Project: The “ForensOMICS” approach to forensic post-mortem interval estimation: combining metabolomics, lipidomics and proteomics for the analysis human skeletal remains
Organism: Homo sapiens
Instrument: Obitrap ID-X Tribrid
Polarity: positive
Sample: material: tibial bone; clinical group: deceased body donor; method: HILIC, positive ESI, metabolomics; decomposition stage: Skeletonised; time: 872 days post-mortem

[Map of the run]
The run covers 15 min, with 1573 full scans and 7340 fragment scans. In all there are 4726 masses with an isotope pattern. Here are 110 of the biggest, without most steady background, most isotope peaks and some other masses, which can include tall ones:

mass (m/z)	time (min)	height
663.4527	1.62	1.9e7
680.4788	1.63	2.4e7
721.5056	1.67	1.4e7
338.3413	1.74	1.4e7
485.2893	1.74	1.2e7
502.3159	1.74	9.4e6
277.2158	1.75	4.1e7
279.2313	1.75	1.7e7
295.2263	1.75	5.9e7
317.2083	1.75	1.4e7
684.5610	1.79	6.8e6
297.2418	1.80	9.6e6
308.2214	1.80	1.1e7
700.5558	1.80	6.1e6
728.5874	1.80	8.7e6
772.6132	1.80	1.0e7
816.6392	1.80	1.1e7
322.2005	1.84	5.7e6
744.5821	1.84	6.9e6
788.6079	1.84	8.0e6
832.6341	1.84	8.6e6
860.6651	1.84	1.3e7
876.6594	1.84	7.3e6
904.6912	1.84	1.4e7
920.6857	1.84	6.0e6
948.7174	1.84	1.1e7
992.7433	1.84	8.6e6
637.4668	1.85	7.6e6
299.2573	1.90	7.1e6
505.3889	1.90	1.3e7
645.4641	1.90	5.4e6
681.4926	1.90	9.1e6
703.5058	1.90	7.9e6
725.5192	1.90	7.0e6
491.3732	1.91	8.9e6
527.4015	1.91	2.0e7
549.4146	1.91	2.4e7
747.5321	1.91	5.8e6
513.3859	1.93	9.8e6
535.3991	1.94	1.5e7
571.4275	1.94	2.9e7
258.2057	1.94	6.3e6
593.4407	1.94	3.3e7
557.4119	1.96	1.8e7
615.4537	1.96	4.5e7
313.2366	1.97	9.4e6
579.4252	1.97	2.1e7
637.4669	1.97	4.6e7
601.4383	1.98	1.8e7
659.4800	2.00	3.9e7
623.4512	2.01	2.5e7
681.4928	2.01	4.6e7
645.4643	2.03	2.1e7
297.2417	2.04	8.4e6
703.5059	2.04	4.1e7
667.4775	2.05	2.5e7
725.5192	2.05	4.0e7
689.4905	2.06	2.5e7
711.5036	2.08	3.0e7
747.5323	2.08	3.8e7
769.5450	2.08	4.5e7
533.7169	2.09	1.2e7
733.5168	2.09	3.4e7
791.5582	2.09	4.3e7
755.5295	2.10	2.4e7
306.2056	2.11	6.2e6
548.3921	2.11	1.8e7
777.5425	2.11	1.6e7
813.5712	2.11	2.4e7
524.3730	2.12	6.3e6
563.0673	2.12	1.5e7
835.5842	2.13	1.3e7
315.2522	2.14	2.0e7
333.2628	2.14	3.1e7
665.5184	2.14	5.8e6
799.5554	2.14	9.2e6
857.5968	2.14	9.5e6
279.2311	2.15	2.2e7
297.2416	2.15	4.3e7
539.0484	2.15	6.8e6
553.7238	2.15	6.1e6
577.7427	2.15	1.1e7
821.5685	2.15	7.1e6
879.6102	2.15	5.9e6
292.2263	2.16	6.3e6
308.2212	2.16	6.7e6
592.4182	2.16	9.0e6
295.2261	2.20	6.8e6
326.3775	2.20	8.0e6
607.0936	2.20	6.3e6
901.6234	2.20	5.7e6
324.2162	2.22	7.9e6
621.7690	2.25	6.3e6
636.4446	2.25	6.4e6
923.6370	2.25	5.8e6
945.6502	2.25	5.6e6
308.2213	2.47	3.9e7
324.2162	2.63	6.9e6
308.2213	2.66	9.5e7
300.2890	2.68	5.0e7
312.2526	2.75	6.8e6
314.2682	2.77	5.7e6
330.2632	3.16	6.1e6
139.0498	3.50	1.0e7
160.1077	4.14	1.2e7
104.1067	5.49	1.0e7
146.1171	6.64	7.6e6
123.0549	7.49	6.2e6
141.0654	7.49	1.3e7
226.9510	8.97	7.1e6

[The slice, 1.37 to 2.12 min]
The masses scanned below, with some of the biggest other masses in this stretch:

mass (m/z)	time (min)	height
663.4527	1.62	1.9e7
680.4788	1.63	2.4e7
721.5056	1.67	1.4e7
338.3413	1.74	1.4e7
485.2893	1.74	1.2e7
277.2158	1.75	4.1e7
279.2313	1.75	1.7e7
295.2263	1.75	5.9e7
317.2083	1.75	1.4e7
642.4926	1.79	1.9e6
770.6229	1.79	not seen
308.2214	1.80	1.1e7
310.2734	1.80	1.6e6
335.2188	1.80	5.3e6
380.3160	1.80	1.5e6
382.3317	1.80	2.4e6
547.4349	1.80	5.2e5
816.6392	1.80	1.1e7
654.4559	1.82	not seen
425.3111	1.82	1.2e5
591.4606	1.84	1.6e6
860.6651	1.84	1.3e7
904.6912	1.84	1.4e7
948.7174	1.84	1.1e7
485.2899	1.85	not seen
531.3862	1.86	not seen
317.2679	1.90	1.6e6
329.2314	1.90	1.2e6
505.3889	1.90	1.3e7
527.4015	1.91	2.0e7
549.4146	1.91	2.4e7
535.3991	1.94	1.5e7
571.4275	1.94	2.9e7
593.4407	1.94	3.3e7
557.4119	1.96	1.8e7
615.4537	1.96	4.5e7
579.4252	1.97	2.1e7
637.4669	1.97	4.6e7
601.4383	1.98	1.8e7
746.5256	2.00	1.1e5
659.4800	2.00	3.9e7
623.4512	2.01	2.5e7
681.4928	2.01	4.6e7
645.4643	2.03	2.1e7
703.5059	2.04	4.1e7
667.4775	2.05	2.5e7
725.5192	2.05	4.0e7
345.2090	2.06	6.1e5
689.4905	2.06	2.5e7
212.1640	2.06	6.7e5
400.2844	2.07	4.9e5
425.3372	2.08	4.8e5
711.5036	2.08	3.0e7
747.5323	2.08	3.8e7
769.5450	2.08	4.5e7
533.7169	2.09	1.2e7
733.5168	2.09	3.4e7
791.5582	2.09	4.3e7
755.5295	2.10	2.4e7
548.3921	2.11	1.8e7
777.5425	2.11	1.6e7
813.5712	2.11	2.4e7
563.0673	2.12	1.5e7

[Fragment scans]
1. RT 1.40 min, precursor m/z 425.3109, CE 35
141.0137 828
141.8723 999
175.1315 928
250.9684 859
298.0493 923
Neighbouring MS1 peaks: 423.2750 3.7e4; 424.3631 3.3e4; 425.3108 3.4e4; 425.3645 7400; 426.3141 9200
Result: Ion formula probably C21H45O8+. This scan alone may not settle the call. Some main peaks are unassigned, so the spectrum may be mixed.

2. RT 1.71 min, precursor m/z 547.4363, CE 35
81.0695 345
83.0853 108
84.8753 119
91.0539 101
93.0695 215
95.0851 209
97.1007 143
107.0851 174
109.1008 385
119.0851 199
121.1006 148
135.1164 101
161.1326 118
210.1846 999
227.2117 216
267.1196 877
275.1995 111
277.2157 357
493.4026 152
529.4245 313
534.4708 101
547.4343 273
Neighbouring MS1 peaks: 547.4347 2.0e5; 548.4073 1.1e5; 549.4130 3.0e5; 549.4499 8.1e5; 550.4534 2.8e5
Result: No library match. No formula scored well. Losses from the precursor: H2O to 529.4245, 3 H2O to 493.4026.

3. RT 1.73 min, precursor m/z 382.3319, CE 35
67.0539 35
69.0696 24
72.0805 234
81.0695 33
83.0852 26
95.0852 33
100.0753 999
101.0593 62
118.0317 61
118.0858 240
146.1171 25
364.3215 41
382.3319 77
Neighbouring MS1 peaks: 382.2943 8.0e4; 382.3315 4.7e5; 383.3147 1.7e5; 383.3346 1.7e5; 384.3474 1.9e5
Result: Tentatively the lipid FA 18:1 amide of valine (C23H43NO3, [M+H]+). (p = 0.55).
Peaks: m/z 382.3319 C23H44NO3+ (precursor); m/z 118.0858 C5H12NO2+; m/z 101.0593 C5H9O2+; m/z 100.0753 C5H10NO+; m/z 72.0805 C4H10N+

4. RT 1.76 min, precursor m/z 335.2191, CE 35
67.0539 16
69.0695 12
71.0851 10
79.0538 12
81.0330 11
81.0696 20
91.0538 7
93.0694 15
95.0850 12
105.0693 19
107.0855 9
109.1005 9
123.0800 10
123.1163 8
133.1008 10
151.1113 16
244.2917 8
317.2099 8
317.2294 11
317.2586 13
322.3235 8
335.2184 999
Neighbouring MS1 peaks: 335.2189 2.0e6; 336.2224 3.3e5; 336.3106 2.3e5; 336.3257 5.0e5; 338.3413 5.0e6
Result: Ion C18H32NaO4+, likely [M+Na]+ of C18H32O4; structure open. Another ion of the same compound would help confirm this. (p = 0.81).
Peaks: m/z 335.2184 C18H32NaO4+ (precursor); m/z 151.1113 C10H15O+; m/z 133.1008 C10H13+; m/z 123.1163 C9H15+; m/z 123.0800 C8H11O+; m/z 109.1005 C8H13+; m/z 107.0855 C8H11+; m/z 105.0693 C8H9+; m/z 95.0850 C7H11+; m/z 93.0694 C7H9+; m/z 91.0538 C7H7+; m/z 81.0696 C6H9+; m/z 81.0330 C5H5O+; m/z 79.0538 C6H7+; m/z 71.0851 C5H11+; m/z 69.0695 C5H9+; m/z 67.0539 C5H7+

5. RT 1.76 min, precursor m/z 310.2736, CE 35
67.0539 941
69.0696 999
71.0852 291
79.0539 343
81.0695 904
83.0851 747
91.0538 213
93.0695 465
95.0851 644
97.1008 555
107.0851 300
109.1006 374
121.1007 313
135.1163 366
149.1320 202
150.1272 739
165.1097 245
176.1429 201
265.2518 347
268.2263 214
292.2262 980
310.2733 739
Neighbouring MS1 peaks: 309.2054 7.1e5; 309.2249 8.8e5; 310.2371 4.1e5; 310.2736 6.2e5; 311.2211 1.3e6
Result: Ion formula probably C19H36NO2+. (p = 0.81) The spectrum may be mixed.
Peaks: m/z 310.2733 C19H36NO2+ (precursor); m/z 268.2263 C16H30NO2+; m/z 265.2518 C18H33O+; m/z 150.1272 C10H16N+; m/z 149.1320 C11H17+; m/z 135.1163 C10H15+; m/z 121.1007 C9H13+; m/z 109.1006 C8H13+; m/z 107.0851 C8H11+; m/z 97.1008 C7H13+; m/z 95.0851 C7H11+; m/z 93.0695 C7H9+; m/z 91.0538 C7H7+; m/z 83.0851 C6H11+; m/z 81.0695 C6H9+; m/z 79.0539 C6H7+; m/z 71.0852 C5H11+; m/z 69.0696 C5H9+; m/z 67.0539 C5H7+

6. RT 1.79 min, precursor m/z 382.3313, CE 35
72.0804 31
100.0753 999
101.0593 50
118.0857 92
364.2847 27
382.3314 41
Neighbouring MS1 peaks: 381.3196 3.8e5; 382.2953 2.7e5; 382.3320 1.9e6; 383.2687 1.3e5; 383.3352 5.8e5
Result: Tentatively the lipid FA 18:1 amide of valine (C23H43NO3, [M+H]+). (p = 0.56).
Peaks: m/z 382.3314 C23H44NO3+ (precursor); m/z 118.0857 C5H12NO2+; m/z 101.0593 C5H9O2+; m/z 100.0753 C5H10NO+

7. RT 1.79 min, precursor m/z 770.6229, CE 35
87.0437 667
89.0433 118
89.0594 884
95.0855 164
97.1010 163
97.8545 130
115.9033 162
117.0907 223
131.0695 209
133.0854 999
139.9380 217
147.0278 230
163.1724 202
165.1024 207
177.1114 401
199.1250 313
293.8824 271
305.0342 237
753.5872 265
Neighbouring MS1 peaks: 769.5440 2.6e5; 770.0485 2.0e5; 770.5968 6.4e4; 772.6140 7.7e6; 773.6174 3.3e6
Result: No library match. No formula scored well.

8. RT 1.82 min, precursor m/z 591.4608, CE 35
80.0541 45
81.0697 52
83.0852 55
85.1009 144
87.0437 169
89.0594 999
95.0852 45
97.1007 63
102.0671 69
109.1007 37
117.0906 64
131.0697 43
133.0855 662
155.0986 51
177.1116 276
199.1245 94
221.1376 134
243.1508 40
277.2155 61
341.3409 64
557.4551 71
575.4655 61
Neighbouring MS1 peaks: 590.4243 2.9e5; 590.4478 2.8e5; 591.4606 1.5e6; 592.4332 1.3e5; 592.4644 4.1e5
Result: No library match. No formula scored well.

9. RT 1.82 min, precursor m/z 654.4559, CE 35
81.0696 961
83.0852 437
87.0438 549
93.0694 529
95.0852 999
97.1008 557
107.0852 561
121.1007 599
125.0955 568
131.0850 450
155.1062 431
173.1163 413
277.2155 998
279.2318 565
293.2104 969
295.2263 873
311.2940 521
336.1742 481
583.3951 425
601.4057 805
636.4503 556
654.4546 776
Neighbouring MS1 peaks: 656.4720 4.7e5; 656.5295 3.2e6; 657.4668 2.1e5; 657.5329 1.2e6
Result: Ion formula probably C36H64NO9+. (p = 0.63).
Peaks: m/z 654.4546 C36H64NO9+ (precursor); m/z 601.4057 C36H57O7+; m/z 583.3951 C36H55O6+; m/z 336.1742 C25H22N+; m/z 311.2940 C20H39O2+; m/z 295.2263 C18H31O3+; m/z 293.2104 C18H29O3+; m/z 277.2155 C18H29O2+; m/z 173.1163 C9H17O3+; m/z 155.1062 C9H15O2+; m/z 131.0850 C10H11+; m/z 125.0955 C8H13O+; m/z 121.1007 C9H13+; m/z 107.0852 C8H11+; m/z 97.1008 C7H13+; m/z 95.0852 C7H11+; m/z 93.0694 C7H9+; m/z 87.0438 C4H7O2+; m/z 83.0852 C6H11+; m/z 81.0696 C6H9+

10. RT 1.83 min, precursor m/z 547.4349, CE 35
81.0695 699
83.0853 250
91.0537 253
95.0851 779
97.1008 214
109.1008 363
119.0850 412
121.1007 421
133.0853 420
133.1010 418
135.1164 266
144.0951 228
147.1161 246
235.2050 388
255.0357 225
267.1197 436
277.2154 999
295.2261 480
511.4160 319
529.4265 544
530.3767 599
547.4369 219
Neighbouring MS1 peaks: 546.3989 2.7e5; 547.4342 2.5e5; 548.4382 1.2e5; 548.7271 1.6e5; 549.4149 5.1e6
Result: Ion formula probably C34H59O5+. (p = 0.55).
Peaks: m/z 547.4369 C34H59O5+ (precursor); m/z 295.2261 C18H31O3+; m/z 277.2154 C18H29O2+; m/z 235.2050 C16H27O+; m/z 147.1161 C11H15+; m/z 135.1164 C10H15+; m/z 133.1010 C10H13+; m/z 121.1007 C9H13+; m/z 119.0850 C9H11+; m/z 109.1008 C8H13+; m/z 97.1008 C7H13+; m/z 95.0851 C7H11+; m/z 91.0537 C7H7+; m/z 83.0853 C6H11+; m/z 81.0695 C6H9+

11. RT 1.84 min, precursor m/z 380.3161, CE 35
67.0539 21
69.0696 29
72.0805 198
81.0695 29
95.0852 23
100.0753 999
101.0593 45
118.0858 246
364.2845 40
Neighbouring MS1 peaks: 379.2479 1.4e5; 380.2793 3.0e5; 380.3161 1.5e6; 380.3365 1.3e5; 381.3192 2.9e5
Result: Tentatively the lipid FA 18:2 amide of valine (C23H41NO3, [M+H]+). (p = 0.53).
Peaks: m/z 118.0858 C5H12NO2+; m/z 101.0593 C5H9O2+; m/z 100.0753 C5H10NO+; m/z 72.0805 C4H10N+

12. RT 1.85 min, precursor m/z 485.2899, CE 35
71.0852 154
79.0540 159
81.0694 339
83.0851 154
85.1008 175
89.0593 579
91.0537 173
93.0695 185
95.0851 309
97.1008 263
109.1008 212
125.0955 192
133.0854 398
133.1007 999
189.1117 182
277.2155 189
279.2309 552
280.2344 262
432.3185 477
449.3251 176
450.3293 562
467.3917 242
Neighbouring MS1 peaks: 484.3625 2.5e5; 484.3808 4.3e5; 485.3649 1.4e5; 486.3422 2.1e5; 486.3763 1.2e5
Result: [M+H]+ of C29H40O6; best candidate, uncertain: CCCc1ccc(C2OC(C(O)CO)C3OC(c4ccc(CCC)cc4)OC(CCC)C3O2)cc1. This scan alone may not settle the call. (p = 0.55).
Peaks: m/z 279.2309 C18H31O2+; m/z 277.2155 C18H29O2+; m/z 189.1117 C9H17O4+; m/z 133.1007 C10H13+; m/z 125.0955 C8H13O+; m/z 109.1008 C8H13+; m/z 97.1008 C7H13+; m/z 95.0851 C7H11+; m/z 93.0695 C7H9+; m/z 91.0537 C7H7+; m/z 85.1008 C6H13+; m/z 83.0851 C6H11+; m/z 81.0694 C6H9+; m/z 79.0540 C6H7+; m/z 71.0852 C5H11+
Possible structures for C29H40O6 [M+H]+ (probability): CCCc1ccc(C2OC(C(O)CO)C3OC(c4ccc(CCC)cc4)OC(CCC)C3O2)cc1 55%; other 45%

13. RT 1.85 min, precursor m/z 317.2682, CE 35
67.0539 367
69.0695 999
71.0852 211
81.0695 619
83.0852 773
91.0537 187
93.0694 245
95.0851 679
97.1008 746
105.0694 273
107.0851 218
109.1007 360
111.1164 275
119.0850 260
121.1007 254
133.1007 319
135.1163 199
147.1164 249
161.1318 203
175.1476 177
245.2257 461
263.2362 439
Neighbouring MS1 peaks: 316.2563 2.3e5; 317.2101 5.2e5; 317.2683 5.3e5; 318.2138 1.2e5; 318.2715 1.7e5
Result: [M+H]+ of C18H36O4; probably 9,10-Dihydroxystearic acid, CCCCCCCCC(O)C(O)CCCCCCCC(=O)O or a near isomer. (p = 0.83) Class: Fatty Acyls. The spectrum may be mixed.
Peaks: m/z 263.2362 C18H31O+; m/z 245.2257 C18H29+; m/z 161.1318 C12H17+; m/z 147.1164 C11H15+; m/z 135.1163 C10H15+; m/z 133.1007 C10H13+; m/z 121.1007 C9H13+; m/z 119.0850 C9H11+; m/z 111.1164 C8H15+; m/z 109.1007 C8H13+; m/z 107.0851 C8H11+; m/z 105.0694 C8H9+; m/z 97.1008 C7H13+; m/z 95.0851 C7H11+; m/z 93.0694 C7H9+; m/z 91.0537 C7H7+; m/z 83.0852 C6H11+; m/z 81.0695 C6H9+; m/z 71.0852 C5H11+; m/z 69.0695 C5H9+; m/z 67.0539 C5H7+

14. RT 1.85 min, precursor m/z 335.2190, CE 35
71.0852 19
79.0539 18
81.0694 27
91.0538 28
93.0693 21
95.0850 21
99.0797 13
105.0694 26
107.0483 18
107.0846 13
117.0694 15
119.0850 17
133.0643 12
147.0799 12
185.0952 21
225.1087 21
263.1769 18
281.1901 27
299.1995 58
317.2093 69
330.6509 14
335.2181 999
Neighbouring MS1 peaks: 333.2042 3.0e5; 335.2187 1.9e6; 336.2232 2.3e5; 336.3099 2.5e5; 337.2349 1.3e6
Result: The ion is C18H32NaO4+. Another ion of the same compound would help confirm this. (p = 0.98).
Peaks: m/z 335.2181 C18H32NaO4+ (precursor); m/z 225.1087 C10H18NaO4+; m/z 147.0799 C10H11O+; m/z 133.0643 C9H9O+; m/z 119.0850 C9H11+; m/z 117.0694 C9H9+; m/z 107.0846 C8H11+; m/z 107.0483 C7H7O+; m/z 105.0694 C8H9+; m/z 99.0797 C6H11O+; m/z 95.0850 C7H11+; m/z 93.0693 C7H9+; m/z 91.0538 C7H7+; m/z 81.0694 C6H9+; m/z 79.0539 C6H7+; m/z 71.0852 C5H11+

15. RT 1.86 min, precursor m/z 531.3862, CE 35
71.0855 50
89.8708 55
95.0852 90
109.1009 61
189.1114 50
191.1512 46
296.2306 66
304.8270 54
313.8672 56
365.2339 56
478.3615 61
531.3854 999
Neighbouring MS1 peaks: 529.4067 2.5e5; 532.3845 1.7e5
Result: Tentatively CCCCCCCCCCCCCOCCOCCOCCOCCOCCOCCOCCO or a related isomer (C27H56O8, [M+Na]+). (p = 0.61). Class: Organooxygen compounds. Another ion of the same compound would help confirm this.
Peaks: m/z 531.3854 C27H56NaO8+ (precursor); m/z 189.1114 C9H17O4+; m/z 109.1009 C8H13+; m/z 95.0852 C7H11+; m/z 71.0855 C5H11+

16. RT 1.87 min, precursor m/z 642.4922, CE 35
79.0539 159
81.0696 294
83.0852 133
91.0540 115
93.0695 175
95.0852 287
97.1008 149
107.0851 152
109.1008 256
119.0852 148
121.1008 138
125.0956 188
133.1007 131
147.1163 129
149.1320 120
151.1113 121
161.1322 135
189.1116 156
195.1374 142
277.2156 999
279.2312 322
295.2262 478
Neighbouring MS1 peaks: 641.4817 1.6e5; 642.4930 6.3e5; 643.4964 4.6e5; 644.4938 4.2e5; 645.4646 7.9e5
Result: Ion C36H68NO8+, likely [M+NH4]+ of C36H64O8; structure open. (p = 0.81).
Peaks: m/z 295.2262 C18H31O3+; m/z 279.2312 C18H31O2+; m/z 277.2156 C18H29O2+; m/z 195.1374 C12H19O2+; m/z 189.1116 C9H17O4+; m/z 161.1322 C12H17+; m/z 151.1113 C10H15O+; m/z 149.1320 C11H17+; m/z 147.1163 C11H15+; m/z 133.1007 C10H13+; m/z 125.0956 C8H13O+; m/z 121.1008 C9H13+; m/z 119.0852 C9H11+; m/z 109.1008 C8H13+; m/z 107.0851 C8H11+; m/z 97.1008 C7H13+; m/z 95.0852 C7H11+; m/z 93.0695 C7H9+; m/z 91.0540 C7H7+; m/z 83.0852 C6H11+; m/z 81.0696 C6H9+; m/z 79.0539 C6H7+

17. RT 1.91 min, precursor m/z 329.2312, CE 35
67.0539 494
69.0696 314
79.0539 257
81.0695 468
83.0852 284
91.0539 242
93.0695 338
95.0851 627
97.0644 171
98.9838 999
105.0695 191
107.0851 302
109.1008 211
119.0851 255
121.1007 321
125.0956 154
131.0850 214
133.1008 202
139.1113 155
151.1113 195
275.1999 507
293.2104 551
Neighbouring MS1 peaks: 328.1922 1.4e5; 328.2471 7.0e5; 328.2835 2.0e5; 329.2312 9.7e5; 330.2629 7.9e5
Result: The ion is C18H33O5+. (p = 1.00).
Peaks: m/z 293.2104 C18H29O3+; m/z 275.1999 C18H27O2+; m/z 151.1113 C10H15O+; m/z 139.1113 C9H15O+; m/z 133.1008 C10H13+; m/z 131.0850 C10H11+; m/z 125.0956 C8H13O+; m/z 121.1007 C9H13+; m/z 119.0851 C9H11+; m/z 109.1008 C8H13+; m/z 107.0851 C8H11+; m/z 105.0695 C8H9+; m/z 97.0644 C6H9O+; m/z 95.0851 C7H11+; m/z 93.0695 C7H9+; m/z 91.0539 C7H7+; m/z 83.0852 C6H11+; m/z 81.0695 C6H9+; m/z 79.0539 C6H7+; m/z 69.0696 C5H9+; m/z 67.0539 C5H7+

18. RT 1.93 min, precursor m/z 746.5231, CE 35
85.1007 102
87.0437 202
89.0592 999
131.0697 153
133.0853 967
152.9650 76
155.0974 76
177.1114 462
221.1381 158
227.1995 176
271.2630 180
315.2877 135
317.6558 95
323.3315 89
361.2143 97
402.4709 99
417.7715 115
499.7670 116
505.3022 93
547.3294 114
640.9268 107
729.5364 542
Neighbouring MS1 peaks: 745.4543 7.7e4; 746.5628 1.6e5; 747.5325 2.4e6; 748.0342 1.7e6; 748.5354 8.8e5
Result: Ion formula probably C36H76NO14+. This scan alone may not settle the call. (p = 0.65).
Peaks: m/z 547.3294 C24H51O13+; m/z 361.2143 C25H29O2+; m/z 315.2877 C19H39O3+; m/z 271.2630 C17H35O2+; m/z 227.1995 C14H27O2+; m/z 221.1381 C10H21O5+; m/z 177.1114 C8H17O4+; m/z 133.0853 C6H13O3+; m/z 131.0697 C6H11O3+; m/z 89.0592 C4H9O2+; m/z 87.0437 C4H7O2+; m/z 85.1007 C6H13+
Possible structures for C36H72O14 [M+NH4]+ (probability): CCCCCCCCCCCC(=O)OCCOCCOCCOCCOCCOCCOCCOCCOCCOCCOCCOCCO 44%; other 56%

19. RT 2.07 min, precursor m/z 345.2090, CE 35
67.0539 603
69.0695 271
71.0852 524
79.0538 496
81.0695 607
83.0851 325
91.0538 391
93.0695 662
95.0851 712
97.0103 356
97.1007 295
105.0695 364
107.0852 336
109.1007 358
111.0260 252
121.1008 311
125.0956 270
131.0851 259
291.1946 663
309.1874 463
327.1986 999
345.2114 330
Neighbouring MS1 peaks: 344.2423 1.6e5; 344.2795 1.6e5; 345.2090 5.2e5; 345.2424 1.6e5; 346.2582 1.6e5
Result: Ion formula probably C18H33O4S+. Another ion of the same compound would help confirm this. (p = 0.74).
Peaks: m/z 345.2114 C18H33O4S+ (precursor); m/z 327.1986 C18H31O3S+; m/z 309.1874 C18H29O2S+; m/z 291.1946 C18H27O3+; m/z 131.0851 C10H11+; m/z 125.0956 C8H13O+; m/z 121.1008 C9H13+; m/z 111.0260 C6H7S+; m/z 109.1007 C8H13+; m/z 107.0852 C8H11+; m/z 105.0695 C8H9+; m/z 97.1007 C7H13+; m/z 97.0103 C5H5S+; m/z 95.0851 C7H11+; m/z 93.0695 C7H9+; m/z 91.0538 C7H7+; m/z 83.0851 C6H11+; m/z 81.0695 C6H9+; m/z 79.0538 C6H7+; m/z 71.0852 C5H11+; m/z 69.0695 C5H9+; m/z 67.0539 C5H7+

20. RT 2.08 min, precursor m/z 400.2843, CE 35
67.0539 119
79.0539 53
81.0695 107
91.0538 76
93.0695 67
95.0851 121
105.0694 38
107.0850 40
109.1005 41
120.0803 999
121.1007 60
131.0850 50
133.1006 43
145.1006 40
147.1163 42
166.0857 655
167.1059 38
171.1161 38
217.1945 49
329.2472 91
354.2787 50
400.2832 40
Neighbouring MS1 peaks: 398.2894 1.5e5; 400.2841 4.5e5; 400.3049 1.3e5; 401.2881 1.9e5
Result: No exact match. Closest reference: FA 20:3 amide of phenylalanine ([M+H]+ 454.3316), shifted by -54.0470 (-C4H6). 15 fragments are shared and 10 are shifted. Ion C25H38NO3+, neutral C25H37NO3. The link is tentative.
Peaks: m/z 400.2832 C25H38NO3+ (precursor); m/z 354.2787 C24H36NO+; m/z 217.1945 C16H25+; m/z 166.0857 C9H12NO2+; m/z 147.1163 C11H15+; m/z 145.1006 C11H13+; m/z 133.1006 C10H13+; m/z 131.0850 C10H11+; m/z 121.1007 C9H13+; m/z 120.0803 C8H10N+; m/z 109.1005 C8H13+; m/z 107.0850 C8H11+; m/z 105.0694 C8H9+; m/z 95.0851 C7H11+; m/z 93.0695 C7H9+; m/z 91.0538 C7H7+; m/z 81.0695 C6H9+; m/z 79.0539 C6H7+; m/z 67.0539 C5H7+

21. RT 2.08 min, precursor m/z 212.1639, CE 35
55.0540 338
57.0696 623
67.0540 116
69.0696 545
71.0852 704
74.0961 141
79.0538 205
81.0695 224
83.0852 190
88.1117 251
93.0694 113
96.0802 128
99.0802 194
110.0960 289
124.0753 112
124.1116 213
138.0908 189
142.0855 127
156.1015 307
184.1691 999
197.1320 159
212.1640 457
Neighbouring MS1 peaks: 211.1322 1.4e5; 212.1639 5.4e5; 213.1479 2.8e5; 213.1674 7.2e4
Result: The ion is C12H22NO2+. (p = 1.00).
Peaks: m/z 212.1640 C12H22NO2+ (precursor); m/z 184.1691 C11H22NO+; m/z 156.1015 C8H14NO2+; m/z 142.0855 C7H12NO2+; m/z 138.0908 C8H12NO+; m/z 124.1116 C8H14N+; m/z 124.0753 C7H10NO+; m/z 110.0960 C7H12N+; m/z 99.0802 C6H11O+; m/z 96.0802 C6H10N+; m/z 93.0694 C7H9+; m/z 88.1117 C5H14N+; m/z 83.0852 C6H11+; m/z 81.0695 C6H9+; m/z 79.0538 C6H7+; m/z 74.0961 C4H12N+; m/z 71.0852 C5H11+; m/z 69.0696 C5H9+; m/z 67.0540 C5H7+; m/z 57.0696 C4H9+; m/z 55.0540 C4H7+

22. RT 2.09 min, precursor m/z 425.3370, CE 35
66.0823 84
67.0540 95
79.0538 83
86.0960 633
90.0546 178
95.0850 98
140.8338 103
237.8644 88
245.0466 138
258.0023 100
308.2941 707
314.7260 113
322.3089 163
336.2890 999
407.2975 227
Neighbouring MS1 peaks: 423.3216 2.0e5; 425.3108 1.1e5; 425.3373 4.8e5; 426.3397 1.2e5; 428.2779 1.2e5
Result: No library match. Tentative formulas, best first: C24H45N2O4+, score 0.69. The first would be C24H44N2O4 as [M+H]+. Assuming C24H45N2O4+: fragments: 336.2890 C21H38NO2+, 322.3089 C21H40NO+, 308.2941 C20H38NO+, 95.0850 C7H11+, 90.0546 C3H8NO2+, 86.0960 C5H12N+, 79.0538 C6H7+, 67.0540 C5H7+.

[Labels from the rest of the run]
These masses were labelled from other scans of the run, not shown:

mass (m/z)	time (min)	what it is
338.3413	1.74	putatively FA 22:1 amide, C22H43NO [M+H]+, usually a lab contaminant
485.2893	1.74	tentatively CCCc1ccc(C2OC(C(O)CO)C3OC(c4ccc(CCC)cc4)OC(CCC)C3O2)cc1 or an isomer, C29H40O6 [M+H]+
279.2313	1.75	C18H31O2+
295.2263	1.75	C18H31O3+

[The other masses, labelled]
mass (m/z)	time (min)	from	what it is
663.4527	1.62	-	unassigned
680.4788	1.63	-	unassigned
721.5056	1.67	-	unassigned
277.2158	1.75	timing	probably [M+H-H2O]+ of the molecule that gives 295.2263 (C18H30O3)
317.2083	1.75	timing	probably [M+Na]+ of the molecule that gives 295.2263 (C18H30O3)
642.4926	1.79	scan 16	probably C36H64O8 [M+NH4]+
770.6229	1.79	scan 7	unassigned
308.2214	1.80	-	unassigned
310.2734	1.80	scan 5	tentatively C19H36NO2+ (the spectrum may be mixed)
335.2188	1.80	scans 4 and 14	probably C18H32O4 [M+Na]+
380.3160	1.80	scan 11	tentatively FA 18:2 amide of valine, C23H41NO3 [M+H]+
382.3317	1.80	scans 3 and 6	tentatively FA 18:1 amide of valine, C23H43NO3 [M+H]+
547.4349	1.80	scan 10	tentatively C34H59O5+
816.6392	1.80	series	probably a PEG-type polymer or detergent, one of a series 44.026 Da apart in neutral mass
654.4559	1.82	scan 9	tentatively C36H64NO9+ (not in the survey scan, so doubtful)
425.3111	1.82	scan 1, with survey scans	probably an isotope peak of 424.3058, and not the ion that its scan alone suggests
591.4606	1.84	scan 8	unassigned
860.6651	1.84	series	probably a PEG-type polymer or detergent, one of a series 44.026 Da apart in neutral mass
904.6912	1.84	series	probably a PEG-type polymer or detergent, one of a series 44.026 Da apart in neutral mass
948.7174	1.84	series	probably a PEG-type polymer or detergent, one of a series 44.026 Da apart in neutral mass
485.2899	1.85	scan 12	tentatively CCCc1ccc(C2OC(C(O)CO)C3OC(c4ccc(CCC)cc4)OC(CCC)C3O2)cc1, C29H40O6 [M+H]+ (not in the survey scan, so doubtful)
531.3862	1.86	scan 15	tentatively CCCCCCCCCCCCCOCCOCCOCCOCCOCCOCCOCCO or an isomer, C27H56O8 [M+Na]+, usually a lab contaminant (not in the survey scan, so doubtful)
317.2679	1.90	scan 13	likely 9,10-Dihydroxystearic acid or an isomer, C18H36O4 [M+H]+ (the spectrum may be mixed)
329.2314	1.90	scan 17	C18H33O5+
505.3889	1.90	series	probably a PEG-type polymer or detergent, one of a series 44.026 Da apart in neutral mass
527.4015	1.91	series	probably a PEG-type polymer or detergent, one of a series 44.026 Da apart in neutral mass
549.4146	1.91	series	probably a PEG-type polymer or detergent, one of a series 44.026 Da apart in neutral mass
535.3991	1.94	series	probably a PEG-type polymer or detergent, one of a series 44.026 Da apart in neutral mass
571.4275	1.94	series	probably a PEG-type polymer or detergent, one of a series 44.026 Da apart in neutral mass
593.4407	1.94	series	probably a PEG-type polymer or detergent, one of a series 44.026 Da apart in neutral mass
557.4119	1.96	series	probably a PEG-type polymer or detergent, one of a series 44.026 Da apart in neutral mass
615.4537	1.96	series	probably a PEG-type polymer or detergent, one of a series 44.026 Da apart in neutral mass
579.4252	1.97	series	probably a PEG-type polymer or detergent, one of a series 44.026 Da apart in neutral mass
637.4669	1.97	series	probably a PEG-type polymer or detergent, one of a series 44.026 Da apart in neutral mass
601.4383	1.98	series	probably a PEG-type polymer or detergent, one of a series 44.026 Da apart in neutral mass
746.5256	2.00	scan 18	tentatively C36H76NO14+
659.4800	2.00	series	probably a PEG-type polymer or detergent, one of a series 44.026 Da apart in neutral mass
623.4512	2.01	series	probably a PEG-type polymer or detergent, one of a series 44.026 Da apart in neutral mass
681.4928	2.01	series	probably a PEG-type polymer or detergent, one of a series 44.026 Da apart in neutral mass
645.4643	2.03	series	probably a PEG-type polymer or detergent, one of a series 44.026 Da apart in neutral mass
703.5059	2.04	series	probably a PEG-type polymer or detergent, one of a series 44.026 Da apart in neutral mass
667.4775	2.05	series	probably a PEG-type polymer or detergent, one of a series 44.026 Da apart in neutral mass
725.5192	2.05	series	probably a PEG-type polymer or detergent, one of a series 44.026 Da apart in neutral mass
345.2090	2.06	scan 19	tentatively C18H33O4S+
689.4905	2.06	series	probably a PEG-type polymer or detergent, one of a series 44.026 Da apart in neutral mass
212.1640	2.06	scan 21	C12H22NO2+, in a PEG-type series, so probably a contaminant
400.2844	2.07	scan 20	probably C25H37NO3 [M+H]+
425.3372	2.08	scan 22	unassigned
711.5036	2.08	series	probably a PEG-type polymer or detergent, one of a series 44.026 Da apart in neutral mass
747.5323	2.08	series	probably a PEG-type polymer or detergent, one of a series 44.026 Da apart in neutral mass
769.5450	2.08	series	probably a PEG-type polymer or detergent, one of a series 44.026 Da apart in neutral mass
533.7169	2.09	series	probably a PEG-type polymer or detergent, one of a series 44.026 Da apart in neutral mass
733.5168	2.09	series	probably a PEG-type polymer or detergent, one of a series 44.026 Da apart in neutral mass
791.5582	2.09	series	probably a PEG-type polymer or detergent, one of a series 44.026 Da apart in neutral mass
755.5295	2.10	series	probably a PEG-type polymer or detergent, one of a series 44.026 Da apart in neutral mass
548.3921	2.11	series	probably a PEG-type polymer or detergent, one of a series 44.026 Da apart in neutral mass
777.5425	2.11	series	probably a PEG-type polymer or detergent, one of a series 44.026 Da apart in neutral mass
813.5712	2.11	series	probably a PEG-type polymer or detergent, one of a series 44.026 Da apart in neutral mass
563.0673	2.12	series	probably a PEG-type polymer or detergent, one of a series 44.026 Da apart in neutral mass

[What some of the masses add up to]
- At 1.75 min, 3 masses probably come from one molecule, C18H30O3: 295.2263 [M+H]+, 317.2083 [M+Na]+ and 277.2158 [M+H-H2O]+.